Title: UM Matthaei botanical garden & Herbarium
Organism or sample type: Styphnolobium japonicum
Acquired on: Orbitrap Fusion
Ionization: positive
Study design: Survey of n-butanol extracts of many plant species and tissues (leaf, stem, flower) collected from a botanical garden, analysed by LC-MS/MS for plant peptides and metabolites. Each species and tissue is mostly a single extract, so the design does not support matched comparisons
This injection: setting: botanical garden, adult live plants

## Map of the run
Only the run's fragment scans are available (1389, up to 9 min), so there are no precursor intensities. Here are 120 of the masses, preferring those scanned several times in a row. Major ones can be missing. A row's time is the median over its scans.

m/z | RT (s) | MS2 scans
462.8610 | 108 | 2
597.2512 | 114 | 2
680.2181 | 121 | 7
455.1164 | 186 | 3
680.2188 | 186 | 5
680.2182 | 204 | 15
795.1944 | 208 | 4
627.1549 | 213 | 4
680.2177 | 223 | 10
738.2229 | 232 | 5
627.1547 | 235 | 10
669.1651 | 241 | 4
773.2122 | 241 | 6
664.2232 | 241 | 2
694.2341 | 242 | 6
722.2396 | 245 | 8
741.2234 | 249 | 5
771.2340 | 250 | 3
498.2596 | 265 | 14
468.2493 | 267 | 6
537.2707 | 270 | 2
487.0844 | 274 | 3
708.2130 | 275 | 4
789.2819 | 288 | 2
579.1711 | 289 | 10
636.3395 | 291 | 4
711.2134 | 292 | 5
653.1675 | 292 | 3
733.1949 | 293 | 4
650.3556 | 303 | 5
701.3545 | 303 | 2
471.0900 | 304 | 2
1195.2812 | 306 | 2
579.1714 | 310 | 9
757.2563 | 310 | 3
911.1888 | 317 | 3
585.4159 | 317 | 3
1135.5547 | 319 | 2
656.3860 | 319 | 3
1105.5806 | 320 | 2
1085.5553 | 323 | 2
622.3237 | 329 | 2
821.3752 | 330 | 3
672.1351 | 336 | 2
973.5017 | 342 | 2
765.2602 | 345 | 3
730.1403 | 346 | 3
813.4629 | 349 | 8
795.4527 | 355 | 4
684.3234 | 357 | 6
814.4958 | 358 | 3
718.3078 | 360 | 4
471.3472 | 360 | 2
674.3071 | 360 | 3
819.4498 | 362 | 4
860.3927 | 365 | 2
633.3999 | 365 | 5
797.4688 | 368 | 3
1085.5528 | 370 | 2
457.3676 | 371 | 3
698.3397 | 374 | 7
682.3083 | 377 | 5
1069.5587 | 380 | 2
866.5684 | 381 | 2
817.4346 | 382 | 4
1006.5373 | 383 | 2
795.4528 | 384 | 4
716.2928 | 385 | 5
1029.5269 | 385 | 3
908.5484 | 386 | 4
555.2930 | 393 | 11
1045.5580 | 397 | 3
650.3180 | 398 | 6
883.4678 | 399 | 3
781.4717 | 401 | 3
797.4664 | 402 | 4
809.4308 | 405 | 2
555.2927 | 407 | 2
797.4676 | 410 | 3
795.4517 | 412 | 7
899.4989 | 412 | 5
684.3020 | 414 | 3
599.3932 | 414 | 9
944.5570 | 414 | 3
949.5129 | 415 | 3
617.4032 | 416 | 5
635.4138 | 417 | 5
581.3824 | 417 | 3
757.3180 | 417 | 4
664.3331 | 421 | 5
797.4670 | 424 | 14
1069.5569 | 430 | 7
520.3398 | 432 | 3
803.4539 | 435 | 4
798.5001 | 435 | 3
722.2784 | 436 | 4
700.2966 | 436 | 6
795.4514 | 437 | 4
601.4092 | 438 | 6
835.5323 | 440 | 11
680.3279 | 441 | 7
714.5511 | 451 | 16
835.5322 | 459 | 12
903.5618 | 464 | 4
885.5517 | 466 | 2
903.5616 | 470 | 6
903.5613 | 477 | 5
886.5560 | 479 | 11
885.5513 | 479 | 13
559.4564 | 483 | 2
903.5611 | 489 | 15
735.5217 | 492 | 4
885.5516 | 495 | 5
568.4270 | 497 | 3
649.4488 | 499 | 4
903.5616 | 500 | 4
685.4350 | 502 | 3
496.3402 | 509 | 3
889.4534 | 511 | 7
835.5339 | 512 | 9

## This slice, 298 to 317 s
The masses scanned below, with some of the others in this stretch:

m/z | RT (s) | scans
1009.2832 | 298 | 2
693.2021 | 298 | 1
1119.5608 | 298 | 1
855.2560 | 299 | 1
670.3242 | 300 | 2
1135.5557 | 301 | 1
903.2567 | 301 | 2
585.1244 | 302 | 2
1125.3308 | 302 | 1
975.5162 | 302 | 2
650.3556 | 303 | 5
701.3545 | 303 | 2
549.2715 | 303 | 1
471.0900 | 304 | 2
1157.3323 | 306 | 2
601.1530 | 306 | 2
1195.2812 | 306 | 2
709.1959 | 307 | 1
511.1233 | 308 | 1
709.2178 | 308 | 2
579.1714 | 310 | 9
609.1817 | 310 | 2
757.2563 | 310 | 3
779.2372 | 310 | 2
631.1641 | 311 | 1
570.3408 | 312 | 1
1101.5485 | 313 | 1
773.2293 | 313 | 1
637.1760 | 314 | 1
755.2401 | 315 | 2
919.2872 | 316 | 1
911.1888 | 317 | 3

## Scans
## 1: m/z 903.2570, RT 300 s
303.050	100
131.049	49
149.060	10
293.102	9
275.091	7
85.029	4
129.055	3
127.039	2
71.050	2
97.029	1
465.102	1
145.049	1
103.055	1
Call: Composition C42H47O22+; not identified further. (p = 0.95). Likely class: Flavonoids.
Peak formulas, by exact mass:
  131.049 C9H7O+
  149.060 C9H9O2+
  275.091 C15H15O5+
  293.102 C15H17O6+
  303.050 C15H11O7+

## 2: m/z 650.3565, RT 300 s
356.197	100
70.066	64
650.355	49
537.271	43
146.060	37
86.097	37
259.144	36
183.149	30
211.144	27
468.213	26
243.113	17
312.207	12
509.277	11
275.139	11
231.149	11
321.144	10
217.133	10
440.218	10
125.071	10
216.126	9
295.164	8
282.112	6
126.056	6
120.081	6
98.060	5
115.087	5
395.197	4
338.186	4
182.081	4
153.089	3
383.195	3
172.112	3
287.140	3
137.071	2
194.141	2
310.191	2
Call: Ion C35H48N5O7+, likely [M+H]+ of C35H47N5O7; structure open. (p = 0.71).
Peak formulas, by exact mass:
  70.066 C4H8N+
  86.097 C5H12N+
  98.060 C5H8NO+
  115.087 C5H11N2O+
  120.081 C8H10N+
  125.071 C6H9N2O+
  126.056 C6H8NO2+
  146.060 C9H8NO+
  183.149 C10H19N2O+
  211.144 C11H19N2O2+
  216.126 C11H14N5+
  217.133 C13H17N2O+
  243.113 C14H15N2O2+
  259.144 C15H19N2O2+
  275.139 C15H19N2O3+
  312.207 C19H26N3O+
  321.144 C16H21N2O5+
  338.186 C20H24N3O2+
  356.197 C20H26N3O3+
  395.197 C23H27N2O4+
  440.218 C24H30N3O5+
  468.213 C25H30N3O6+
  509.277 C28H37N4O5+
  537.271 C29H37N4O6+
  650.355 C35H48N5O7+ precursor

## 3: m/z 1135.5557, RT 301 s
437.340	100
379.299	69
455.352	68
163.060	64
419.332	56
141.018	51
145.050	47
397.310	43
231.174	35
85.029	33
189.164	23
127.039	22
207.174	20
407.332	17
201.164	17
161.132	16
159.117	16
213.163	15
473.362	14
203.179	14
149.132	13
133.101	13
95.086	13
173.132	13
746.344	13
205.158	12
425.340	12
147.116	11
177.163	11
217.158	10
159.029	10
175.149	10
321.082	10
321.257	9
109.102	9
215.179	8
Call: Ion C54H87O25+, likely [M+H]+ of C54H86O25; structure open. (p = 0.93).
Peak formulas, by exact mass:
  85.029 C4H5O2+
  95.086 C7H11+
  109.102 C8H13+
  127.039 C6H7O3+
  133.101 C10H13+
  141.018 C6H5O4+
  145.050 C6H9O4+
  147.116 C11H15+
  149.132 C11H17+
  159.029 C6H7O5+
  159.117 C12H15+
  161.132 C12H17+
  163.060 C6H11O5+
  173.132 C13H17+
  175.149 C13H19+
  177.163 C13H21+
  189.164 C14H21+
  201.164 C15H21+
  203.179 C15H23+
  207.174 C14H23O+
  215.179 C16H23+
  231.174 C16H23O+
  321.082 C12H17O10+
  397.310 C27H41O2+
  407.332 C29H43O+
  419.332 C30H43O+
  455.352 C30H47O3+
  473.362 C30H49O4+

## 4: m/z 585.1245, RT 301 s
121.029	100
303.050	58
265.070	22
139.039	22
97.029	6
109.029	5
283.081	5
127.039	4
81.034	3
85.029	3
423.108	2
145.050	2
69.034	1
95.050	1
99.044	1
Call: Tentatively quercetin 3-(6''-p-hydroxybenzoylgalactoside), O=C(OCC1OC(Oc2c(-c3ccc(O)c(O)c3)oc3cc(O)cc(O)c3c2=O)C(O)C(O)C1O)c1ccc(O)cc1 or a related isomer (C28H24O14, [M+H]+). (p = 0.51). Likely class: Flavonoids.
Peak formulas, by exact mass:
  97.029 C5H5O2+
  109.029 C6H5O2+
  121.029 C7H5O2+
  127.039 C6H7O3+
  139.039 C7H7O3+
  265.070 C13H13O6+
  283.081 C13H15O7+
  303.050 C15H11O7+
Possible structures for C28H24O14 [M+H]+ (probability):
  quercetin 3-(6''-p-hydroxybenzoylgalactoside), O=C(OCC1OC(Oc2c(-c3ccc(O)c(O)c3)oc3cc(O)cc(O)c3c2=O)C(O)C(O)C1O)c1ccc(O)cc1 (35%)
  not listed (65%)

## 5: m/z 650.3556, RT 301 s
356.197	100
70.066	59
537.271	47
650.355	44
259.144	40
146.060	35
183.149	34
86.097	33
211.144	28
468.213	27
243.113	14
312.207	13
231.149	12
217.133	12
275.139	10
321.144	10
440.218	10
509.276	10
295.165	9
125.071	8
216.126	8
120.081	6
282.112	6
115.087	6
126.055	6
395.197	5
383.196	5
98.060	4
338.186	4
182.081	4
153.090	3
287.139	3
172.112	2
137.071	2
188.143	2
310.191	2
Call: Ion C35H48N5O7+, likely [M+H]+ of C35H47N5O7; structure open. (p = 0.71).
Peak formulas, by exact mass:
  70.066 C4H8N+
  86.097 C5H12N+
  98.060 C5H8NO+
  115.087 C5H11N2O+
  120.081 C8H10N+
  125.071 C6H9N2O+
  126.055 C6H8NO2+
  146.060 C9H8NO+
  183.149 C10H19N2O+
  211.144 C11H19N2O2+
  216.126 C11H14N5+
  217.133 C13H17N2O+
  231.149 C14H19N2O+
  243.113 C14H15N2O2+
  259.144 C15H19N2O2+
  275.139 C15H19N2O3+
  295.165 C15H23N2O4+
  312.207 C19H26N3O+
  321.144 C16H21N2O5+
  338.186 C20H24N3O2+
  356.197 C20H26N3O3+
  395.197 C23H27N2O4+
  440.218 C24H30N3O5+
  468.213 C25H30N3O6+
  509.276 C28H37N4O5+
  537.271 C29H37N4O6+
  650.355 C35H48N5O7+ precursor

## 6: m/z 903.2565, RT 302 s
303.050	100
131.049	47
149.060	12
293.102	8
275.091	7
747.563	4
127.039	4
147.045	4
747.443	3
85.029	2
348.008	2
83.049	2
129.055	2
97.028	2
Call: Ion C42H47O22+, likely [M+H]+ of C42H46O22; structure open. (p = 0.92). Likely class: Flavonoids.
Peak formulas, by exact mass:
  131.049 C9H7O+
  149.060 C9H9O2+
  275.091 C15H15O5+
  293.102 C15H17O6+
  303.050 C15H11O7+
Possible structures for C42H46O22 [M+H]+ (probability):
  CC1OC(OCC2OC(Oc3c(-c4ccc(O)c(O)c4)oc4cc(OC5OC(CO)C(O)C(O)C5O)cc(O)c4c3=O)C(O)C(O)C2O)C(O)C(O)C1OC(=O)C=Cc1ccccc1 (in silico) (7%)
  CC1OC(Oc2c(-c3ccc(O)c(OC4OC(CO)C(O)C(O)C4O)c3)oc3cc(O)cc(O)c3c2=O)C(OC2OC(COC(=O)C=Cc3ccccc3)C(O)C(O)C2O)C(O)C1O (4%)
  not listed (89%)

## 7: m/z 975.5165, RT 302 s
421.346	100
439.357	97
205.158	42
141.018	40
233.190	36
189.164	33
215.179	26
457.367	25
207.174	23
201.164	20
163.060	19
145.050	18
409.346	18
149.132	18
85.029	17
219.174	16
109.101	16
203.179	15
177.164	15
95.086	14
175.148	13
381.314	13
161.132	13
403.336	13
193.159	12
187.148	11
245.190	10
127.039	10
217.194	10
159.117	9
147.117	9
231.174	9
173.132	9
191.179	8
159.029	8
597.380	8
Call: Ion C48H79O20+, likely [M+H]+ of C48H78O20; structure open. (p = 0.92).
Peak formulas, by exact mass:
  85.029 C4H5O2+
  95.086 C7H11+
  109.101 C8H13+
  127.039 C6H7O3+
  141.018 C6H5O4+
  145.050 C6H9O4+
  147.117 C11H15+
  149.132 C11H17+
  159.029 C6H7O5+
  159.117 C12H15+
  161.132 C12H17+
  163.060 C6H11O5+
  173.132 C13H17+
  175.148 C13H19+
  177.164 C13H21+
  187.148 C14H19+
  189.164 C14H21+
  191.179 C14H23+
  193.159 C13H21O+
  201.164 C15H21+
  203.179 C15H23+
  205.158 C14H21O+
  207.174 C14H23O+
  215.179 C16H23+
  219.174 C15H23O+
  231.174 C16H23O+
  233.190 C16H25O+
  245.190 C17H25O+
  403.336 C30H43+
  409.346 C29H45O+
  421.346 C30H45O+
  439.357 C30H47O2+
  457.367 C30H49O3+
  597.380 C36H53O7+

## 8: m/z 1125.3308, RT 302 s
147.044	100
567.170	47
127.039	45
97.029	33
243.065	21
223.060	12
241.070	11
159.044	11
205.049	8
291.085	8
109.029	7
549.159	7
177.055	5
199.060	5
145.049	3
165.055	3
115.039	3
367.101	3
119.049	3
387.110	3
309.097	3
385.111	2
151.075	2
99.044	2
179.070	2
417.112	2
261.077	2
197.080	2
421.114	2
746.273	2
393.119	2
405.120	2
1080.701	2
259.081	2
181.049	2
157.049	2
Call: Small ions: 127.039 C6H7O3+, 109.029 C6H5O2+, 97.029 C5H5O2+.

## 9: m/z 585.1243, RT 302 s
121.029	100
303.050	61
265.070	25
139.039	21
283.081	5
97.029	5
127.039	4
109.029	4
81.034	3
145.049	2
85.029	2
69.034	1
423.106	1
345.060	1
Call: Tentatively quercetin 3-(6''-p-hydroxybenzoylgalactoside), O=C(OCC1OC(Oc2c(-c3ccc(O)c(O)c3)oc3cc(O)cc(O)c3c2=O)C(O)C(O)C1O)c1ccc(O)cc1 or a related isomer (C28H24O14, [M+H]+). (p = 0.51). Likely class: Flavonoids.
Peak formulas, by exact mass:
  97.029 C5H5O2+
  121.029 C7H5O2+
  127.039 C6H7O3+
  139.039 C7H7O3+
  265.070 C13H13O6+
  283.081 C13H15O7+
  303.050 C15H11O7+
Possible structures for C28H24O14 [M+H]+ (probability):
  quercetin 3-(6''-p-hydroxybenzoylgalactoside), O=C(OCC1OC(Oc2c(-c3ccc(O)c(O)c3)oc3cc(O)cc(O)c3c2=O)C(O)C(O)C1O)c1ccc(O)cc1 (35%)
  not listed (65%)

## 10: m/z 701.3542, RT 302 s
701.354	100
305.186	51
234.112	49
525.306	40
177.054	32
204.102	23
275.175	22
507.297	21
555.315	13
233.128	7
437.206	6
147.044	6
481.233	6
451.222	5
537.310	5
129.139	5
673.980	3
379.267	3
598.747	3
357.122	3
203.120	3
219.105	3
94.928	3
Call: Tentatively COc1cc(C=CC(=O)NCCCNCCCCN(CCCNC(=O)C=Cc2ccc(O)c(OC)c2)C(=O)C=Cc2ccc(O)cc2)ccc1O (C39H48N4O8, [M+H]+). (p = 0.65). Likely class: Cinnamic acids and derivatives.
Peak formulas, by exact mass:
  129.139 C7H17N2+
  147.044 C9H7O2+
  177.054 C10H9O3+
  204.102 C12H14NO2+
  233.128 C13H17N2O2+
  234.112 C13H16NO3+
  305.186 C17H25N2O3+
  437.206 C25H29N2O5+
  451.222 C26H31N2O5+
  481.233 C27H33N2O6+
  555.315 C37H39N4O+
  701.354 C39H49N4O8+ precursor
Possible structures for C39H48N4O8 [M+H]+ (probability):
  COc1cc(C=CC(=O)NCCCNCCCCN(CCCNC(=O)C=Cc2ccc(O)c(OC)c2)C(=O)C=Cc2ccc(O)cc2)ccc1O (65%)
  COc1cc(C=CC(=O)NCCCNCCCCN(CCCNC(=O)C=Cc2ccc(O)cc2)C(=O)C=Cc2ccc(O)c(OC)c2)ccc1O (in silico) (3%)
  not listed (32%)

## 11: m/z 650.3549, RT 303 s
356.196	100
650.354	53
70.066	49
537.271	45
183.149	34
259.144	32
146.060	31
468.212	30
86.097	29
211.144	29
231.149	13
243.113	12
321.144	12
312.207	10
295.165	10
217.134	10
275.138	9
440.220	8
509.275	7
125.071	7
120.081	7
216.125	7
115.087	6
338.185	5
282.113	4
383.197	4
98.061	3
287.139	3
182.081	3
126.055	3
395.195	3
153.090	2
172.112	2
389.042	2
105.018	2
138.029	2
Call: Ion C35H48N5O7+, likely [M+H]+ of C35H47N5O7; structure open. (p = 0.71).
Peak formulas, by exact mass:
  70.066 C4H8N+
  86.097 C5H12N+
  115.087 C5H11N2O+
  120.081 C8H10N+
  125.071 C6H9N2O+
  146.060 C9H8NO+
  183.149 C10H19N2O+
  211.144 C11H19N2O2+
  216.125 C11H14N5+
  217.134 C13H17N2O+
  231.149 C14H19N2O+
  243.113 C14H15N2O2+
  259.144 C15H19N2O2+
  282.113 C17H16NO3+
  295.165 C15H23N2O4+
  312.207 C19H26N3O+
  321.144 C14H19N5O4+•
  356.196 C20H26N3O3+
  440.220 C24H30N3O5+
  468.212 C25H30N3O6+
  509.275 C28H37N4O5+
  537.271 C29H37N4O6+
  650.354 C35H48N5O7+ precursor

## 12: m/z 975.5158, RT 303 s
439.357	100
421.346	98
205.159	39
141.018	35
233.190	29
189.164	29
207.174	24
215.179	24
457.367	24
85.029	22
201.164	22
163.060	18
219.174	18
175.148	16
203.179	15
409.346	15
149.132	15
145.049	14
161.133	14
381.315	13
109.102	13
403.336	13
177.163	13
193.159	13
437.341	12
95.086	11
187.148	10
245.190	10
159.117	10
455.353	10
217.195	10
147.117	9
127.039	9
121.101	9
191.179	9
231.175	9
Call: Ion C48H79O20+, likely [M+H]+ of C48H78O20; structure open. (p = 0.98).
Peak formulas, by exact mass:
  85.029 C4H5O2+
  95.086 C7H11+
  109.102 C8H13+
  121.101 C9H13+
  127.039 C6H7O3+
  141.018 C6H5O4+
  145.049 C6H9O4+
  147.117 C11H15+
  149.132 C11H17+
  159.117 C12H15+
  161.133 C12H17+
  163.060 C6H11O5+
  175.148 C13H19+
  177.163 C13H21+
  187.148 C14H19+
  189.164 C14H21+
  191.179 C14H23+
  193.159 C13H21O+
  201.164 C15H21+
  203.179 C15H23+
  205.159 C14H21O+
  207.174 C14H23O+
  215.179 C16H23+
  217.195 C16H25+
  219.174 C15H23O+
  231.175 C16H23O+
  233.190 C16H25O+
  245.190 C17H25O+
  381.315 C27H41O+
  403.336 C30H43+
  409.346 C29H45O+
  421.346 C30H45O+
  437.341 C30H45O2+
  439.357 C30H47O2+
  455.353 C30H47O3+
  457.367 C30H49O3+

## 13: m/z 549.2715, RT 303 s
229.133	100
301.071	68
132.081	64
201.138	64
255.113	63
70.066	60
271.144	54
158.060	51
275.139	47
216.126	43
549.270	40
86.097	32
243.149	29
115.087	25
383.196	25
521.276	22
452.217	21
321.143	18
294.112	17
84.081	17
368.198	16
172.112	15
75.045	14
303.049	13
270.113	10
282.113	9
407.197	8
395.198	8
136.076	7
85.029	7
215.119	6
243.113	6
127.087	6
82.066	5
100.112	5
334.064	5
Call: Small ions: 172.112 C12H14N+, 132.081 C9H10N+, 127.087 C6H11N2O+, 115.087 C5H11N2O+, 100.112 C6H14N+, 86.097 C5H12N+, 85.029 C4H5O2+, 84.081 C5H10N+, 82.066 C5H8N+, 75.045 C3H7O2+, 70.066 C4H8N+.

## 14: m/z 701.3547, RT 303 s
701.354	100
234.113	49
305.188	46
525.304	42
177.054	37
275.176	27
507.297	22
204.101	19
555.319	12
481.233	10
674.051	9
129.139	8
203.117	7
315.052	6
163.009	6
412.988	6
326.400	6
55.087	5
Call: Tentatively COc1cc(C=CC(=O)NCCCNCCCCN(CCCNC(=O)C=Cc2ccc(O)c(OC)c2)C(=O)C=Cc2ccc(O)cc2)ccc1O (C39H48N4O8, [M+H]+). (p = 0.61). Likely class: Cinnamic acids and derivatives.
Peak formulas, by exact mass:
  129.139 C7H17N2+
  177.054 C10H9O3+
  204.101 C10H12N4O+•
  234.113 C13H16NO3+
  275.176 C16H23N2O2+
  305.188 C17H25N2O3+
  481.233 C27H33N2O6+
  525.304 C36H37N4+
  555.319 C30H43N4O6+
  701.354 C39H49N4O8+ precursor
Possible structures for C39H48N4O8 [M+H]+ (probability):
  COc1cc(C=CC(=O)NCCCNCCCCN(CCCNC(=O)C=Cc2ccc(O)c(OC)c2)C(=O)C=Cc2ccc(O)cc2)ccc1O (61%)
  COc1cc(C=CC(=O)NCCCNCCCCN(CCCNC(=O)C=Cc2ccc(O)cc2)C(=O)C=Cc2ccc(O)c(OC)c2)ccc1O (in silico) (3%)
  not listed (36%)

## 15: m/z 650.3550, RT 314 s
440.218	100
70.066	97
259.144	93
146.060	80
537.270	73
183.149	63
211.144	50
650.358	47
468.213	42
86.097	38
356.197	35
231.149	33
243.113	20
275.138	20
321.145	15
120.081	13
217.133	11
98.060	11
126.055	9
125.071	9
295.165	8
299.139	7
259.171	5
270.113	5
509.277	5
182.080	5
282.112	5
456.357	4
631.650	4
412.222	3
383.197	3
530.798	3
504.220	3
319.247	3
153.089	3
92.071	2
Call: Tentative composition C35H48N5O7+. (p = 0.74).
Peak formulas, by exact mass:
  70.066 C4H8N+
  86.097 C5H12N+
  98.060 C5H8NO+
  120.081 C8H10N+
  125.071 C6H9N2O+
  126.055 C6H8NO2+
  146.060 C9H8NO+
  183.149 C10H19N2O+
  211.144 C11H19N2O2+
  217.133 C13H17N2O+
  231.149 C14H19N2O+
  243.113 C14H15N2O2+
  259.144 C15H19N2O2+
  270.113 C16H16NO3+
  275.138 C13H17N5O2+•
  295.165 C15H23N2O4+
  299.139 C17H19N2O3+
  321.145 C16H21N2O5+
  356.197 C20H26N3O3+
  440.218 C24H30N3O5+
  468.213 C25H30N3O6+
  509.277 C28H37N4O5+
  537.270 C29H37N4O6+
  650.358 C35H48N5O7+ precursor

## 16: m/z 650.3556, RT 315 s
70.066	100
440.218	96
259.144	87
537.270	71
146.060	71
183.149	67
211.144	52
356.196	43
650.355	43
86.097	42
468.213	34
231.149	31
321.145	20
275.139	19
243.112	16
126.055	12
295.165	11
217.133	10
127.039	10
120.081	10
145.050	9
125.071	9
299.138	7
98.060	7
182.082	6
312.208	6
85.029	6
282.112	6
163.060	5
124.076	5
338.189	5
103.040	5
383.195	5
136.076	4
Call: Tentative composition C35H48N5O7+. (p = 0.74).
Peak formulas, by exact mass:
  70.066 C4H8N+
  85.029 C4H5O2+
  86.097 C5H12N+
  98.060 C5H8NO+
  103.040 C4H7O3+
  120.081 C8H10N+
  124.076 C7H10NO+
  125.071 C6H9N2O+
  126.055 C6H8NO2+
  127.039 C6H7O3+
  145.050 C6H9O4+
  146.060 C9H8NO+
  163.060 C6H11O5+
  182.082 C9H12NO3+
  183.149 C10H19N2O+
  211.144 C11H19N2O2+
  231.149 C14H19N2O+
  243.112 C14H15N2O2+
  275.139 C15H19N2O3+
  295.165 C15H23N2O4+
  312.208 C19H26N3O+
  321.145 C16H21N2O5+
  356.196 C20H26N3O3+
  440.218 C24H30N3O5+
  468.213 C25H30N3O6+
  537.270 C29H37N4O6+
  650.355 C35H48N5O7+ precursor

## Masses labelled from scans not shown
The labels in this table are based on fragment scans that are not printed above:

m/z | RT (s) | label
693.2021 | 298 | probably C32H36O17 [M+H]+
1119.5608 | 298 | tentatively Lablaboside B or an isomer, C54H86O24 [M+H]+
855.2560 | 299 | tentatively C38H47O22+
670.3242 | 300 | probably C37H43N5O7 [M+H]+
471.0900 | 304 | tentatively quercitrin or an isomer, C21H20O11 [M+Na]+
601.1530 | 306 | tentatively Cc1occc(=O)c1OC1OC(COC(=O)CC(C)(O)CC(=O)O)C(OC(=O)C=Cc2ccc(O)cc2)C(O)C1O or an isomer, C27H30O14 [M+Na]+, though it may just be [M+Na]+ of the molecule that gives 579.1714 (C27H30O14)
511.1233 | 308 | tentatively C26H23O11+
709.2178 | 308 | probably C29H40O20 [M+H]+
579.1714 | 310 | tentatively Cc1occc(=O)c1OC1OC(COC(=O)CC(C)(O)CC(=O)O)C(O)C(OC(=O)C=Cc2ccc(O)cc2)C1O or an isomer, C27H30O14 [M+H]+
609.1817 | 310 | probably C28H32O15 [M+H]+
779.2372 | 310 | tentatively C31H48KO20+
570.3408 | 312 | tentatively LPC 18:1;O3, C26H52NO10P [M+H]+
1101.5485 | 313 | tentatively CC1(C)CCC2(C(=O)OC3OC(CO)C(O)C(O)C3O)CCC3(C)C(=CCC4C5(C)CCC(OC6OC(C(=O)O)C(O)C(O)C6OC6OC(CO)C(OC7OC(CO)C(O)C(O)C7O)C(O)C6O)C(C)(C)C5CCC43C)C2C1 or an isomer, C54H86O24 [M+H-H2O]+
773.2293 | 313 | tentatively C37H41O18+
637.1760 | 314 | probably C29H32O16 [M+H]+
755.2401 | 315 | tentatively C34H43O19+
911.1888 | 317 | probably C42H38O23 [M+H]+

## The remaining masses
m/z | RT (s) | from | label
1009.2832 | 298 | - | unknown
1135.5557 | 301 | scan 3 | probably C54H86O25 [M+H]+
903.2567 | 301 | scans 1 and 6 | probably C42H46O22 [M+H]+
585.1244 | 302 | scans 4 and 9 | tentatively quercetin 3-(6''-p-hydroxybenzoylgalactoside) or an isomer, C28H24O14 [M+H]+
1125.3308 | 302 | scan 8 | unknown
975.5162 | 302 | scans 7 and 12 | probably C48H78O20 [M+H]+
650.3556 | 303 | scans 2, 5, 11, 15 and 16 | probably C35H47N5O7 [M+H]+
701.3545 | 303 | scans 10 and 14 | tentatively COc1cc(C=CC(=O)NCCCNCCCCN(CCCNC(=O)C=Cc2ccc(O)c(OC)c2)C(=O)C=Cc2ccc(O)cc2)ccc1O, C39H48N4O8 [M+H]+
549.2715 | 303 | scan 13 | unknown
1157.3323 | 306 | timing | probably [2M+H]+ of the molecule that gives 579.1714 (C27H30O14)
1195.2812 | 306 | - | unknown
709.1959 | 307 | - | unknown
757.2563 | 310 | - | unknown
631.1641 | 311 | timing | probably [M+Na]+ of the molecule that gives 609.1817 (C28H32O15)
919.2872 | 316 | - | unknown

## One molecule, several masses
- At 310 s, 2 masses probably come from one molecule, tentatively Cc1occc(=O)c1OC1OC(COC(=O)CC(C)(O)CC(=O)O)C(O)C(OC(=O)C=Cc2ccc(O)cc2)C1O or an isomer (C27H30O14): 579.1714 [M+H]+ and 1157.3323 [2M+H]+.
- At 310 s, 2 masses probably come from one molecule, C28H32O15: 609.1817 [M+H]+ and 631.1641 [M+Na]+.